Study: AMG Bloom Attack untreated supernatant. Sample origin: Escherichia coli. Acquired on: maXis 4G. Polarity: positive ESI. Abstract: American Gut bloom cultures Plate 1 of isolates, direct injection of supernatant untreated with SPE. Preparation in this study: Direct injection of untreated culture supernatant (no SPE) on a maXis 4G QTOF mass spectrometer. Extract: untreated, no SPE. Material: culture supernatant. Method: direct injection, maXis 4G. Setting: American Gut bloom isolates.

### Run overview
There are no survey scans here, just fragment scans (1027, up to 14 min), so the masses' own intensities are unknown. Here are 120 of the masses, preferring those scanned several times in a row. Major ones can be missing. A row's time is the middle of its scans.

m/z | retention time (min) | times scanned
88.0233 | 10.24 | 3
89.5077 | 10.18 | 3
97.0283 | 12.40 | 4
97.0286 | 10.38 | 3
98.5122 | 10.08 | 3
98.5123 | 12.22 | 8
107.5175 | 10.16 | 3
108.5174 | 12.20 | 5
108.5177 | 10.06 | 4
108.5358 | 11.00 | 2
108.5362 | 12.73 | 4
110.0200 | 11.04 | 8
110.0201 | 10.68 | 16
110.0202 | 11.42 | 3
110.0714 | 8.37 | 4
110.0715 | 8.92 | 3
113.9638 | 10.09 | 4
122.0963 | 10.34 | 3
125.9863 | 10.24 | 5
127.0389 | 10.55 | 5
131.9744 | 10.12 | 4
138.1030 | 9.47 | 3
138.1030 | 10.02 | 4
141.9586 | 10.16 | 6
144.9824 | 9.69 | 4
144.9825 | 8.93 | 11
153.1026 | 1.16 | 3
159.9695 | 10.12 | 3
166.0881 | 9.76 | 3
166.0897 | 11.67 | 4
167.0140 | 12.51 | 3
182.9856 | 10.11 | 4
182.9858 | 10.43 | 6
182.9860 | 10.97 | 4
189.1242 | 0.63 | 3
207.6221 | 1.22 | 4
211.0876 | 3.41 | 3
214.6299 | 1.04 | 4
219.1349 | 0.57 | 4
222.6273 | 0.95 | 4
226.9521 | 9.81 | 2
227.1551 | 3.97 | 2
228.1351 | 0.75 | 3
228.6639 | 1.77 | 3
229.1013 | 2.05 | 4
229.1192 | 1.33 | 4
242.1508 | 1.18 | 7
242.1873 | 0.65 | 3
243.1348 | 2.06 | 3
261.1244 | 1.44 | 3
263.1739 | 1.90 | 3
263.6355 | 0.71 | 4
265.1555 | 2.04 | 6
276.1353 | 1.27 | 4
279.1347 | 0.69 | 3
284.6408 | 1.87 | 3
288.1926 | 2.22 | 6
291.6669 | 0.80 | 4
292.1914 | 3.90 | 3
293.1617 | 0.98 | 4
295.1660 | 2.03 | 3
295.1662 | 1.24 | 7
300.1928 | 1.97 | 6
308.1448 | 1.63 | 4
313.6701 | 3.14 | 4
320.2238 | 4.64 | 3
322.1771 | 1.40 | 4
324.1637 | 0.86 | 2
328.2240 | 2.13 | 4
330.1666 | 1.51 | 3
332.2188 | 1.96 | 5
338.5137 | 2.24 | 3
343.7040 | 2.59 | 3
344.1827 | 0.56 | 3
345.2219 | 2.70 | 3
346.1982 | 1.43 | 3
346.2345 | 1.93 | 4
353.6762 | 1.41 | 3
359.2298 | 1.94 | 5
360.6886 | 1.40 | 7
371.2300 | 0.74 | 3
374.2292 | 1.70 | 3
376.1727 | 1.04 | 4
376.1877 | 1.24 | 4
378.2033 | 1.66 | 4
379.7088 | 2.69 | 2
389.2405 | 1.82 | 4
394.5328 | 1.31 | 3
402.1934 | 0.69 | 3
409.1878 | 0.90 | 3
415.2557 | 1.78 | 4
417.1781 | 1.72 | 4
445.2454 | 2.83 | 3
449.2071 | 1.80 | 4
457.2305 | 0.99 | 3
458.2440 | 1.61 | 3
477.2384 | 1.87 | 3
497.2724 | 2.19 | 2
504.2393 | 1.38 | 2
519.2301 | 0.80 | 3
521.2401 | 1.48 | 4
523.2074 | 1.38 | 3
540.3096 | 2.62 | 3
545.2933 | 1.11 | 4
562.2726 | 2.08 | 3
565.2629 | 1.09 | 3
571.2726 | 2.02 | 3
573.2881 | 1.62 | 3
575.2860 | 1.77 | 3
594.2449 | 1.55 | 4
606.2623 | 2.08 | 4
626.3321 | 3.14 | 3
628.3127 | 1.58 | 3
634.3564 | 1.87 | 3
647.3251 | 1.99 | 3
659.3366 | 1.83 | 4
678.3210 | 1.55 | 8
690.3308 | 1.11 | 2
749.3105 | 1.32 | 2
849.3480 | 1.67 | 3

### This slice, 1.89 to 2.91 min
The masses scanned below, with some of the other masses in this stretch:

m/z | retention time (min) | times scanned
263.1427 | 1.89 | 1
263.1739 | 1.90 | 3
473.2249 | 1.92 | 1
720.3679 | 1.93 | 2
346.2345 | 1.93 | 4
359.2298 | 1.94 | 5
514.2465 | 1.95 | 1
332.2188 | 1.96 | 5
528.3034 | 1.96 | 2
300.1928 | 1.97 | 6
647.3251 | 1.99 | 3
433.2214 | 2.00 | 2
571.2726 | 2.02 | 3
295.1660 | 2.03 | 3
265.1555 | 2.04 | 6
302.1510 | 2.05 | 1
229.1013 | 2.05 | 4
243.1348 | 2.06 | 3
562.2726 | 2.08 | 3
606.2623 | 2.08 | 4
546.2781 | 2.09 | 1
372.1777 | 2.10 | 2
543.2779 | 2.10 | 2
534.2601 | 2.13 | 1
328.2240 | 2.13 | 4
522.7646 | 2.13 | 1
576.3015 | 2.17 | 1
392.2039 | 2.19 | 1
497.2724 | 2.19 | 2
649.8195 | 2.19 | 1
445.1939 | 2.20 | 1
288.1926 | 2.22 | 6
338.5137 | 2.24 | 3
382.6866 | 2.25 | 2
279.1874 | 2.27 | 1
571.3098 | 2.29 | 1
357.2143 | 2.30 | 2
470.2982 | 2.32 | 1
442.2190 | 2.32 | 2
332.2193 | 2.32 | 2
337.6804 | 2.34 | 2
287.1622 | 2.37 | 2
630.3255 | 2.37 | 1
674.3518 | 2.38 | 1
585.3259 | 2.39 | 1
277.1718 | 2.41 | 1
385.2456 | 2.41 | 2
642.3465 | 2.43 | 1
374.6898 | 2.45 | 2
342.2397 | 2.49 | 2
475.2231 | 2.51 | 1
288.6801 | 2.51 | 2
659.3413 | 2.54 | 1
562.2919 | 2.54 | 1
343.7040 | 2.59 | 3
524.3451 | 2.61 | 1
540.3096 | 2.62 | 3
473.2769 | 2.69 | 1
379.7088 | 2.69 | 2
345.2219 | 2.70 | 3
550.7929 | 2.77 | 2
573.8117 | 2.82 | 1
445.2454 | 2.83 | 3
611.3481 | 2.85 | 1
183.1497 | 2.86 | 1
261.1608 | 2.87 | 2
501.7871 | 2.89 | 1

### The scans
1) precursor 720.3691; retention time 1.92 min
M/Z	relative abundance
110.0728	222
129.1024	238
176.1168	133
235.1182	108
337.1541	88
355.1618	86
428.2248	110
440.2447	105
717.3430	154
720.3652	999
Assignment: Unknown.

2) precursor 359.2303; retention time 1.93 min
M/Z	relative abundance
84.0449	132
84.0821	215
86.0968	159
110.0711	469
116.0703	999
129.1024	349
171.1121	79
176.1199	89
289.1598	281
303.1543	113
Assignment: Ion C16H31N4O5+, likely [M+H]+ of C16H30N4O5; structure open. A better scan would help confirm this.
Annotated peaks:
  m/z 84.0449 C4H6NO+
  m/z 86.0968 C5H12N+
  m/z 110.0711 C5H8N3+
  m/z 116.0703 C5H10NO2+
  m/z 129.1024 C6H13N2O+
  m/z 171.1121 C8H15N2O2+ (C8H16N2O3 lost)

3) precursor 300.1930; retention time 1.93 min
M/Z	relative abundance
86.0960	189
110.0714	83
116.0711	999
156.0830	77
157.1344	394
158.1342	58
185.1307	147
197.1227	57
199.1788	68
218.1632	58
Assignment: Ion formula probably C14H26N3O4+.
Annotated peaks:
  m/z 86.0960 C5H12N+
  m/z 110.0714 C5H8N3+ (C9H18O4 lost)
  m/z 116.0711 C5H10NO2+ (C9H16N2O2 lost)
  m/z 157.1344 C8H17N2O+ (C6H9NO3 lost)
Structure candidates for C14H25N3O4 [M+H]+, most likely first:
  Leu-Ala-Pro, CC(C)CC(N)C(=O)NC(C)C(=O)N1CCCC1C(=O)O, p=15%
  Ile-Ala-Pro, CCC(C)C(N)C(=O)NC(C)C(=O)N1CCCC1C(=O)O, p=11%
  Ala-Ile-Pro, CCC(C)C(NC(=O)C(C)N)C(=O)N1CCCC1C(=O)O, p=10%
  Ala-Leu-Pro, CC(C)CC(NC(=O)C(C)N)C(=O)N1CCCC1C(=O)O, p=9%
  not listed, p=55%

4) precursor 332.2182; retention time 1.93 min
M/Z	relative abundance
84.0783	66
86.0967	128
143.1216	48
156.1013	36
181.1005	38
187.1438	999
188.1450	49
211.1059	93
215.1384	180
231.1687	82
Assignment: Ion C15H30N3O5+, likely [M+H]+ of C15H29N3O5; structure open. A better scan would help confirm this.
Annotated peaks:
  m/z 86.0967 C5H12N+
  m/z 187.1438 C9H19N2O2+ (C6H11NO3 lost)
  m/z 215.1384 C10H19N2O3+ (C5H11NO2 lost)
Structure candidates for C15H29N3O5 [M+H]+, most likely first:
  Thr-Leu-Val, CC(C)CC(NC(=O)C(N)C(C)O)C(=O)NC(C(=O)O)C(C)C, p=13%
  Thr-Ile-Val, CCC(C)C(NC(=O)C(N)C(C)O)C(=O)NC(C(=O)O)C(C)C, p=9%
  not listed, p=78%

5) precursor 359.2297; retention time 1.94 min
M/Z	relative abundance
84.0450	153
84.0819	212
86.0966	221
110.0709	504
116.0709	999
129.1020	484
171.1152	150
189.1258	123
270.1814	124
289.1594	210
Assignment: Ion C16H31N4O5+, likely [M+H]+ of C16H30N4O5; structure open. Likely class: Polypeptides. A better scan would help confirm this.
Annotated peaks:
  m/z 84.0450 C4H6NO+
  m/z 84.0819 C5H10N+
  m/z 86.0966 C5H12N+
  m/z 110.0709 C5H8N3+
  m/z 116.0709 C5H10NO2+
  m/z 129.1020 C6H13N2O+
  m/z 189.1258 C11H15N3+•
  m/z 270.1814 C13H24N3O3+ (C3H7NO2 lost)

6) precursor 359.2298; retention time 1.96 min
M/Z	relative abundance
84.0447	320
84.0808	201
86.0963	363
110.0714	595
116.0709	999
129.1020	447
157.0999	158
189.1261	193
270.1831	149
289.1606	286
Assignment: Ion C16H31N4O5+, likely [M+H]+ of C16H30N4O5; structure open. A better scan would help confirm this.
Annotated peaks:
  m/z 84.0447 C4H6NO+
  m/z 84.0808 C5H10N+
  m/z 86.0963 C5H12N+
  m/z 110.0714 C5H8N3+
  m/z 116.0709 C5H10NO2+
  m/z 129.1020 C6H13N2O+
  m/z 189.1261 C11H15N3+•

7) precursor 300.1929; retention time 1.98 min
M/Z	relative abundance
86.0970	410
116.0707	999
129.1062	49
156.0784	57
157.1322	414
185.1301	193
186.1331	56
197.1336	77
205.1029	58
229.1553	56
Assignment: Ion C14H26N3O4+, likely [M+H]+ of C14H25N3O4; structure open. A better scan would help confirm this.
Annotated peaks:
  m/z 86.0970 C5H12N+
  m/z 116.0707 C5H10NO2+ (C9H16N2O2 lost)
  m/z 229.1553 C11H21N2O3+ (C3H5NO lost)
Structure candidates for C14H25N3O4 [M+H]+, most likely first:
  Ala-Ile-Pro, CCC(C)C(NC(=O)C(C)N)C(=O)N1CCCC1C(=O)O, p=12%
  Ala-Leu-Pro, CC(C)CC(NC(=O)C(C)N)C(=O)N1CCCC1C(=O)O, p=12%
  Leu-Ala-Pro, CC(C)CC(N)C(=O)NC(C)C(=O)N1CCCC1C(=O)O, p=10%
  Ile-Ala-Pro, CCC(C)C(N)C(=O)NC(C)C(=O)N1CCCC1C(=O)O, p=6%
  not listed, p=60%

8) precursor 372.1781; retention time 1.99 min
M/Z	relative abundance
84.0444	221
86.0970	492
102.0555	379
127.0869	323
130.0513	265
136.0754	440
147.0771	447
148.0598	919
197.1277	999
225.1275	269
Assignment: Ion C16H26N3O7+, likely [M+H]+ of C16H25N3O7; structure open. A better scan would help confirm this.
Annotated peaks:
  m/z 84.0444 C4H6NO+
  m/z 86.0970 C5H12N+
  m/z 102.0555 C4H8NO2+
  m/z 127.0869 C6H11N2O+
  m/z 136.0754 C8H10NO+
  m/z 147.0771 C5H11N2O3+
  m/z 148.0598 C5H10NO4+
  m/z 197.1277 C10H17N2O2+ (C6H9NO5 lost)
  m/z 225.1275 C14H15N3+•
Structure candidates, most likely first:
  CC(C)CC(NC(=O)C1CCC(=O)N1)C(=O)NC(CCC(=O)O)C(=O)O as [M+H]+ (in silico), p=12%
  Glu-Leu-Glu, CC(C)CC(NC(=O)C(N)CCC(=O)O)C(=O)NC(CCC(=O)O)C(=O)O as [M+H-H2O]+, p=8%
  not listed, p=80%

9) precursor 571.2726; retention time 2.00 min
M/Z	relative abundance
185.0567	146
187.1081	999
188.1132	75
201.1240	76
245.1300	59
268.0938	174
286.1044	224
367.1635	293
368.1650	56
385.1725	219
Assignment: Ion C24H39N6O10+, likely [M+H]+ of C24H38N6O10; structure open.
Annotated peaks:
  m/z 187.1081 C8H15N2O3+
  m/z 201.1240 C9H17N2O3+
  m/z 245.1300 C14H17N2O2+
  m/z 268.0938 C11H14N3O5+
  m/z 286.1044 C11H16N3O6+
  m/z 385.1725 C16H25N4O7+ (C8H14N2O3 lost)

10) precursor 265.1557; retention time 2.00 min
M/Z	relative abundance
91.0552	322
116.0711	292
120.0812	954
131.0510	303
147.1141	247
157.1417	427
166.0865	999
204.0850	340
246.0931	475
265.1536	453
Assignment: Ion formula probably C14H21N2O3+.

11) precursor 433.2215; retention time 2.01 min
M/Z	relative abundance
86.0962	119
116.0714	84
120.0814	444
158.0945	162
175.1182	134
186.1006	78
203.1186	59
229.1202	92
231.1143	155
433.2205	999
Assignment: Ion C20H29N6O5+, likely [M+H]+ of C20H28N6O5; structure open.
Annotated peaks:
  m/z 86.0962 C5H12N+
  m/z 116.0714 C5H10NO2+
  m/z 120.0814 C8H10N+
  m/z 175.1182 C6H15N4O2+
  m/z 203.1186 C12H15N2O+
  m/z 229.1202 C11H13N6+
  m/z 231.1143 C13H15N2O2+
  m/z 433.2205 precursor
Structure candidates for C20H28N6O5 [M+H]+, most likely first:
  PyroGlu-Phe-Arg, NC(N)=NCCCC(NC(=O)C(Cc1ccccc1)NC(=O)C1CCC(=O)N1)C(=O)O, p=38%
  not listed, p=62%

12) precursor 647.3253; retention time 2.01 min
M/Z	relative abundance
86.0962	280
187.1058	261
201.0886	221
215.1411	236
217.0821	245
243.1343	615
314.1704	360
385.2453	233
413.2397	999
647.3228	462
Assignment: Ion formula probably C27H47N6O12+.
Annotated peaks:
  m/z 86.0962 C5H12N+
  m/z 215.1411 C13H17N3+•
  m/z 217.0821 C8H13N2O5+
  m/z 314.1704 C14H24N3O5+
  m/z 647.3228 precursor
Structure candidates for C27H46N6O12 [M+H]+, most likely first:
  CCC(C)C(NC(=O)CNC(=O)C(CC(C)C)NC(=O)C(N)CCC(=O)O)C(=O)NC(CCC(=O)O)C(=O)NC(CO)C(=O)O (in silico), p=11%
  not listed, p=89%

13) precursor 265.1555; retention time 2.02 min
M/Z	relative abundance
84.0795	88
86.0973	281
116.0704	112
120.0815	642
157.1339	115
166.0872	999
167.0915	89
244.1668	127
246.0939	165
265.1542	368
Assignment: Ion C14H21N2O3+, likely [M+H]+ of C14H20N2O3; structure open. A better scan would help confirm this.
Annotated peaks:
  m/z 86.0973 C5H12N+ (C9H9NO3 lost)
  m/z 116.0704 C5H10NO2+ (C9H11NO lost)
  m/z 120.0815 C8H10N+ (C6H11NO3 lost)
  m/z 157.1339 C8H17N2O+ (C6H4O2 lost)
  m/z 166.0872 C9H12NO2+ (C5H9NO lost)
  m/z 265.1542 precursor

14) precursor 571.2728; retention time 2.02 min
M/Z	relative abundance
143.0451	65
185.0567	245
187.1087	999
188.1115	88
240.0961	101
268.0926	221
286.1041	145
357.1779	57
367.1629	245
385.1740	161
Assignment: Ion C24H39N6O10+, likely [M+H]+ of C24H38N6O10; structure open.
Annotated peaks:
  m/z 143.0451 C5H7N2O3+
  m/z 187.1087 C8H15N2O3+
  m/z 268.0926 C11H14N3O5+
  m/z 286.1041 C11H16N3O6+
  m/z 367.1629 C16H23N4O6+

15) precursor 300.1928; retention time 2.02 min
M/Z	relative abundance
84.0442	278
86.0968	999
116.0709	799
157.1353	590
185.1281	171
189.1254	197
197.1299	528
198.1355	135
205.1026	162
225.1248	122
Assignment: Ion formula probably C14H26N3O4+.
Annotated peaks:
  m/z 84.0442 C4H6NO+
  m/z 86.0968 C5H12N+
  m/z 116.0709 C5H10NO2+ (C9H16N2O2 lost)
  m/z 185.1281 C9H17N2O2+ (C5H9NO2 lost)
  m/z 189.1254 C11H15N3+•
  m/z 197.1299 C10H17N2O2+ (C4H9NO2 lost)
  m/z 225.1248 C11H17N2O3+ (C3H9NO lost)
Structure candidates for C14H25N3O4 [M+H]+, most likely first:
  Leu-Ala-Pro, CC(C)CC(N)C(=O)NC(C)C(=O)N1CCCC1C(=O)O, p=18%
  Ala-Ile-Pro, CCC(C)C(NC(=O)C(C)N)C(=O)N1CCCC1C(=O)O, p=10%
  Ile-Ala-Pro, CCC(C)C(N)C(=O)NC(C)C(=O)N1CCCC1C(=O)O, p=10%
  Ala-Leu-Pro, CC(C)CC(NC(=O)C(C)N)C(=O)N1CCCC1C(=O)O, p=8%
  not listed, p=54%

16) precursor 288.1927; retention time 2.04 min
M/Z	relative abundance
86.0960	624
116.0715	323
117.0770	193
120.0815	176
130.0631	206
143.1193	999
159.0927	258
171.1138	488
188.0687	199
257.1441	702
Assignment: Ion formula C13H26N3O4+; adduct and structure open. A better scan would help confirm this.

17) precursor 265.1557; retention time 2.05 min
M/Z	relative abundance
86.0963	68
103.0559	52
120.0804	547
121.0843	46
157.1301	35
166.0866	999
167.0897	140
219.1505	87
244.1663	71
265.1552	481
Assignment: [M+H]+ of C14H20N2O3; a weak lead is 2-(5-aminopentanoylamino)-3-phenylpropanoic acid, NCCCCC(=O)NC(Cc1ccccc1)C(=O)O or something close to it. Likely class: Carboxylic acids and derivatives.
Annotated peaks:
  m/z 86.0963 C5H12N+ (C9H9NO3 lost)
  m/z 120.0804 C8H10N+ (C6H11NO3 lost)
  m/z 166.0866 C9H12NO2+ (C5H9NO lost)
  m/z 219.1505 C13H19N2O+ (CH2O2 lost)
  m/z 265.1552 precursor
Structure candidates for C14H20N2O3 [M+H]+, most likely first:
  2-(5-aminopentanoylamino)-3-phenylpropanoic acid, NCCCCC(=O)NC(Cc1ccccc1)C(=O)O, p=24%
  2-(4-aminopentanoylamino)-3-phenylpropanoic acid, CC(N)CCC(=O)NC(Cc1ccccc1)C(=O)O, p=11%
  2-[(4-amino-2-methylbutanoyl)amino]-3-phenylpropanoic acid, CC(CCN)C(=O)NC(Cc1ccccc1)C(=O)O, p=4%
  not listed, p=61%

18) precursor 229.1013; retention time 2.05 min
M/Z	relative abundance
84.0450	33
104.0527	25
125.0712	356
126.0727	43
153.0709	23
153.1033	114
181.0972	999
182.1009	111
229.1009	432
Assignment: [M+H]+ of C10H16N2O2S; a weak lead is cyclo(methionylpropyl), CSCCC1NC(=O)C2CCCN2C1=O or something close to it.
Annotated peaks:
  m/z 125.0712 C6H9N2O+ (C4H8OS lost)
  m/z 153.1033 C8H13N2O+ (C2H4OS lost)
  m/z 181.0972 C9H13N2O2+ (CH4S lost)
  m/z 229.1009 precursor

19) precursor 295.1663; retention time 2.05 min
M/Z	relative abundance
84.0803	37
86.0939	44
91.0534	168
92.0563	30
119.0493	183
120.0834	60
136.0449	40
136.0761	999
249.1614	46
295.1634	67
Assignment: [M+H]+ of C15H22N2O4; probably H-Tyr-Leu-OH, CC(C)CC(NC(=O)C(N)Cc1ccc(O)cc1)C(=O)O or a near isomer. Likely class: Carboxylic acids and derivatives.
Annotated peaks:
  m/z 91.0534 C7H7+
  m/z 119.0493 C8H7O+ (C7H16N2O3 lost)
  m/z 136.0761 C8H10NO+ (C7H13NO3 lost)
  m/z 249.1614 C14H21N2O2+ (CH2O2 lost)
  m/z 295.1634 precursor
Structure candidates for C15H22N2O4 [M+H]+, most likely first:
  H-Tyr-Leu-OH, CC(C)CC(NC(=O)C(N)Cc1ccc(O)cc1)C(=O)O, p=38%
  H-Tyr-Ile-OH, CCC(C)C(NC(=O)C(N)Cc1ccc(O)cc1)C(=O)O, p=9%
  not listed, p=53%

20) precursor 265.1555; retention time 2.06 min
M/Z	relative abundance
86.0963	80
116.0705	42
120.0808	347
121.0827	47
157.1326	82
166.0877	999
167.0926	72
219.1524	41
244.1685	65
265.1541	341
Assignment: Ion formula C14H21N2O3+; adduct and structure open. A better scan would help confirm this.

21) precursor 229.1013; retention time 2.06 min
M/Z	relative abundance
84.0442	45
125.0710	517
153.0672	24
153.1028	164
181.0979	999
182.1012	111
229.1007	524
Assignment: [M+H]+ of C10H16N2O2S; a weak lead is cyclo(methionylpropyl), CSCCC1NC(=O)C2CCCN2C1=O or something close to it.
Annotated peaks:
  m/z 84.0442 C4H6NO+ (C6H11NOS lost)
  m/z 125.0710 C6H9N2O+ (C4H8OS lost)
  m/z 153.1028 C8H13N2O+ (C2H4OS lost)
  m/z 181.0979 C9H13N2O2+ (CH4S lost)
  m/z 229.1007 precursor

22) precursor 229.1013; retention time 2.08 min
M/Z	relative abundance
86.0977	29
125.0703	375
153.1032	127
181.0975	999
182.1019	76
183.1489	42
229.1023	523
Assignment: [M+H]+ of C10H16N2O2S; a weak lead is cyclo(methionylpropyl), CSCCC1NC(=O)C2CCCN2C1=O or something close to it.
Annotated peaks:
  m/z 125.0703 C6H9N2O+ (C4H8OS lost)
  m/z 153.1032 C8H13N2O+ (C2H4OS lost)
  m/z 181.0975 C9H13N2O2+ (CH4S lost)
  m/z 229.1023 precursor

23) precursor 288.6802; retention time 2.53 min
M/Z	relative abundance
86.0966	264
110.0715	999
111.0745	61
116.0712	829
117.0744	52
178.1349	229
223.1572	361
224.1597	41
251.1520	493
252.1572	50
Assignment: Small ions: 86.0966 C5H12N+. Often a marker: 86.0966 (leucine or isoleucine immonium); isomers are possible.

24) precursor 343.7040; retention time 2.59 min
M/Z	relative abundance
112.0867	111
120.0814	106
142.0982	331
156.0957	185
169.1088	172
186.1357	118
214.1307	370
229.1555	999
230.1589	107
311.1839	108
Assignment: Small ions: 120.0814 C8H10N+, 112.0867 C5H10N3+.

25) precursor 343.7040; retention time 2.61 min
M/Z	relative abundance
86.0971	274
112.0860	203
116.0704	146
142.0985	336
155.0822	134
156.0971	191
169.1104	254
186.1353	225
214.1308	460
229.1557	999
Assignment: Small ions: 116.0704 C5H10NO2+, 86.0971 C5H12N+. Often a marker: 86.0971 (leucine or isoleucine immonium); isomers are possible.

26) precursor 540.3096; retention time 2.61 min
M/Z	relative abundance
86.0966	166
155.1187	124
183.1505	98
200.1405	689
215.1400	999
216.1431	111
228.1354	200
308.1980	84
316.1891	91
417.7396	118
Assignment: Small ions: 155.1187 C8H15N2O+, 86.0966 C5H12N+. Often a marker: 86.0966 (leucine or isoleucine immonium); isomers are possible.

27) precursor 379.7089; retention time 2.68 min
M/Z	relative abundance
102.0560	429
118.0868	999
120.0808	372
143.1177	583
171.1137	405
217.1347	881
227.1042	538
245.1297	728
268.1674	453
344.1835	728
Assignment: Small ions: 120.0808 C8H10N+, 118.0868 C5H12NO2+, 102.0560 C4H8NO2+. Often a marker: 120.0808 (phenylalanine immonium); isomers are possible.

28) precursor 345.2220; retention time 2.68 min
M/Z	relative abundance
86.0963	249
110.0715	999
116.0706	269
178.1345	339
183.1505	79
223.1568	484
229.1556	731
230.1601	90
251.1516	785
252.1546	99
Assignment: Probably not a sample metabolite as such: magnesium adduct ion, MgC13H34N2O5Na+.

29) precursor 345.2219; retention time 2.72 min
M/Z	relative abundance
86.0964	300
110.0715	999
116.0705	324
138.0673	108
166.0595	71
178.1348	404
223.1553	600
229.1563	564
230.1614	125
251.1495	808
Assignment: Probably not a sample metabolite as such: magnesium adduct ion, MgC13H34N2O5Na+.

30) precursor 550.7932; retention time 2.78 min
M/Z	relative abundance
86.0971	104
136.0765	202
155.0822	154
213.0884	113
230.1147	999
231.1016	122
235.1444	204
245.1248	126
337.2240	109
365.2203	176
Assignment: Small ions: 136.0765 C8H10NO+, 86.0971 C5H12N+. Often a marker: 136.0765 (tyrosine immonium); isomers are possible.

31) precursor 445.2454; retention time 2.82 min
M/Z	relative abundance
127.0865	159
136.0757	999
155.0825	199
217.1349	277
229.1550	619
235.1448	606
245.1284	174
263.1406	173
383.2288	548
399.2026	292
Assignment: Tentative formulas, best first: C23H33N4O5+ 0.10. Neutral losses: C2H6O to 399.2026.

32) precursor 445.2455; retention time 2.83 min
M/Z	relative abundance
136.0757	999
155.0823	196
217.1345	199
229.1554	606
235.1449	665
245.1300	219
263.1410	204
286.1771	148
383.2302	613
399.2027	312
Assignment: Tentative formulas, best first: C23H33N4O5+ 0.09. Neutral losses: C2H6O to 399.2027.

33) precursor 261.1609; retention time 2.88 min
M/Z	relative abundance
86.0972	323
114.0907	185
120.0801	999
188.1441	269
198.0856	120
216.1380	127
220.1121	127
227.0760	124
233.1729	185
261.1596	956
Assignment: Ion C15H21N2O2+, likely [M+H]+ of C15H20N2O2; structure open. Likely class: Carboxylic acids and derivatives.
Annotated peaks:
  m/z 86.0972 C5H12N+ (C10H9NO2 lost)
  m/z 114.0907 C6H12NO+ (C9H9NO lost)
  m/z 120.0801 C8H10N+ (C7H11NO2 lost)
  m/z 188.1441 C13H18N+ (C2H3NO2 lost)
  m/z 216.1380 C14H18NO+ (CH3NO lost)
  m/z 261.1596 precursor

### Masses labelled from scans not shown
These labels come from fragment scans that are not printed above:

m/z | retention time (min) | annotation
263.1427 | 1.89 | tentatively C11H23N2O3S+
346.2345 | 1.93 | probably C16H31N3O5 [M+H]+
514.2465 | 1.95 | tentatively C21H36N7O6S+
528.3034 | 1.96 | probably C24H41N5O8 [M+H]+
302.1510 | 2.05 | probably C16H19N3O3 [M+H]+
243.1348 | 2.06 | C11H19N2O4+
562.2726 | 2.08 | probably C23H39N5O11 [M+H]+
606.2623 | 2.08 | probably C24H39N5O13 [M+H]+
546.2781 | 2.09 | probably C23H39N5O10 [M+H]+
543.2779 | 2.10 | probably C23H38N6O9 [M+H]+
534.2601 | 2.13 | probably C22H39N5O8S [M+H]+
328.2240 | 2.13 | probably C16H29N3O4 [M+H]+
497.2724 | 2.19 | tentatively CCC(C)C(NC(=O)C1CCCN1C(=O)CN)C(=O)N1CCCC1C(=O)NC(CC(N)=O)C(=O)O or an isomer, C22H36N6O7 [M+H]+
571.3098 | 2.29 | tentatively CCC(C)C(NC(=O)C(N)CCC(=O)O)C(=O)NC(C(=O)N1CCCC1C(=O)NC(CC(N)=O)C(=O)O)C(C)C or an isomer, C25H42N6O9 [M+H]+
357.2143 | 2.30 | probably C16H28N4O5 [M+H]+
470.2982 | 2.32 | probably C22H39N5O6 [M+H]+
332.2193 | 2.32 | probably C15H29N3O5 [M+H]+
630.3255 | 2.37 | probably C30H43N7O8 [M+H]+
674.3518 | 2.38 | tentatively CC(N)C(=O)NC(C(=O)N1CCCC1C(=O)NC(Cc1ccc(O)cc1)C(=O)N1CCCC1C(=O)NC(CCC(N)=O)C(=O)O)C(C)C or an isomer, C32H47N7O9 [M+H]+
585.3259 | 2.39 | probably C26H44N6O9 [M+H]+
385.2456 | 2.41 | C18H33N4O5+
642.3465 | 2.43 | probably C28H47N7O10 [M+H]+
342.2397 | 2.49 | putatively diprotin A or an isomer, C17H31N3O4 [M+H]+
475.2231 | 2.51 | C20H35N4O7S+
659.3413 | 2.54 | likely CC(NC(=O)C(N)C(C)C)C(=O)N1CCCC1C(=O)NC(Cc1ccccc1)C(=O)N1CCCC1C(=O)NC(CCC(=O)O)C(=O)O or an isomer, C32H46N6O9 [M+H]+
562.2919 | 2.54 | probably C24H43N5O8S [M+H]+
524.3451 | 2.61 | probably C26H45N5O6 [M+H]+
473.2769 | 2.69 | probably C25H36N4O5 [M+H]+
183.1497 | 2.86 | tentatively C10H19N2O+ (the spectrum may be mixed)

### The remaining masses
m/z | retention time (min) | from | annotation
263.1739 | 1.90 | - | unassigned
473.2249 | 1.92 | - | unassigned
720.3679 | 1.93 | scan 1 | unassigned
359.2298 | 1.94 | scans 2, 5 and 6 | probably C16H30N4O5 [M+H]+
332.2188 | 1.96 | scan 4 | probably C15H29N3O5 [M+H]+
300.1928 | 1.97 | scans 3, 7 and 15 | probably C14H25N3O4 [M+H]+
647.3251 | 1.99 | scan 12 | tentatively C27H47N6O12+
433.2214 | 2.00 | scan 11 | probably C20H28N6O5 [M+H]+
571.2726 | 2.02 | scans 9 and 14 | probably C24H38N6O10 [M+H]+
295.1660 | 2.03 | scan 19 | likely H-Tyr-Leu-OH or an isomer, C15H22N2O4 [M+H]+
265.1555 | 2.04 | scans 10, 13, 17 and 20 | tentatively 2-(5-aminopentanoylamino)-3-phenylpropanoic acid or an isomer, C14H20N2O3 [M+H]+
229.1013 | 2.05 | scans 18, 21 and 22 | tentatively cyclo(methionylpropyl) or an isomer, C10H16N2O2S [M+H]+
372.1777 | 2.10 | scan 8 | probably C16H25N3O7 [M+H]+
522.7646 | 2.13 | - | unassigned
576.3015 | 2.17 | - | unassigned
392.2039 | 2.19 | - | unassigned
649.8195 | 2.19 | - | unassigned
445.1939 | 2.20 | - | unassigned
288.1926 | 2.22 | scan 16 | probably C13H26N3O4+
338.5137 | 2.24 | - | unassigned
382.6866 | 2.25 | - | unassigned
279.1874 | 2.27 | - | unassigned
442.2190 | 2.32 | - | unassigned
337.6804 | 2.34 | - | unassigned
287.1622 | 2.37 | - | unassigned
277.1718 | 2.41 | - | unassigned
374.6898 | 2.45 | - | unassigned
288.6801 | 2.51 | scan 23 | unassigned
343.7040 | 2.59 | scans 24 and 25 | unassigned
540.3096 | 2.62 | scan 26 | unassigned
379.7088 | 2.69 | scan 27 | unassigned
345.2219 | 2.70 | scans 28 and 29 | probably a magnesium adduct ion
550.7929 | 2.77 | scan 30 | unassigned
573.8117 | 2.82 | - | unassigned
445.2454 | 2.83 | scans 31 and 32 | unassigned
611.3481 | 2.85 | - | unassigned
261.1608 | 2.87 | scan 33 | probably C15H20N2O2 [M+H]+
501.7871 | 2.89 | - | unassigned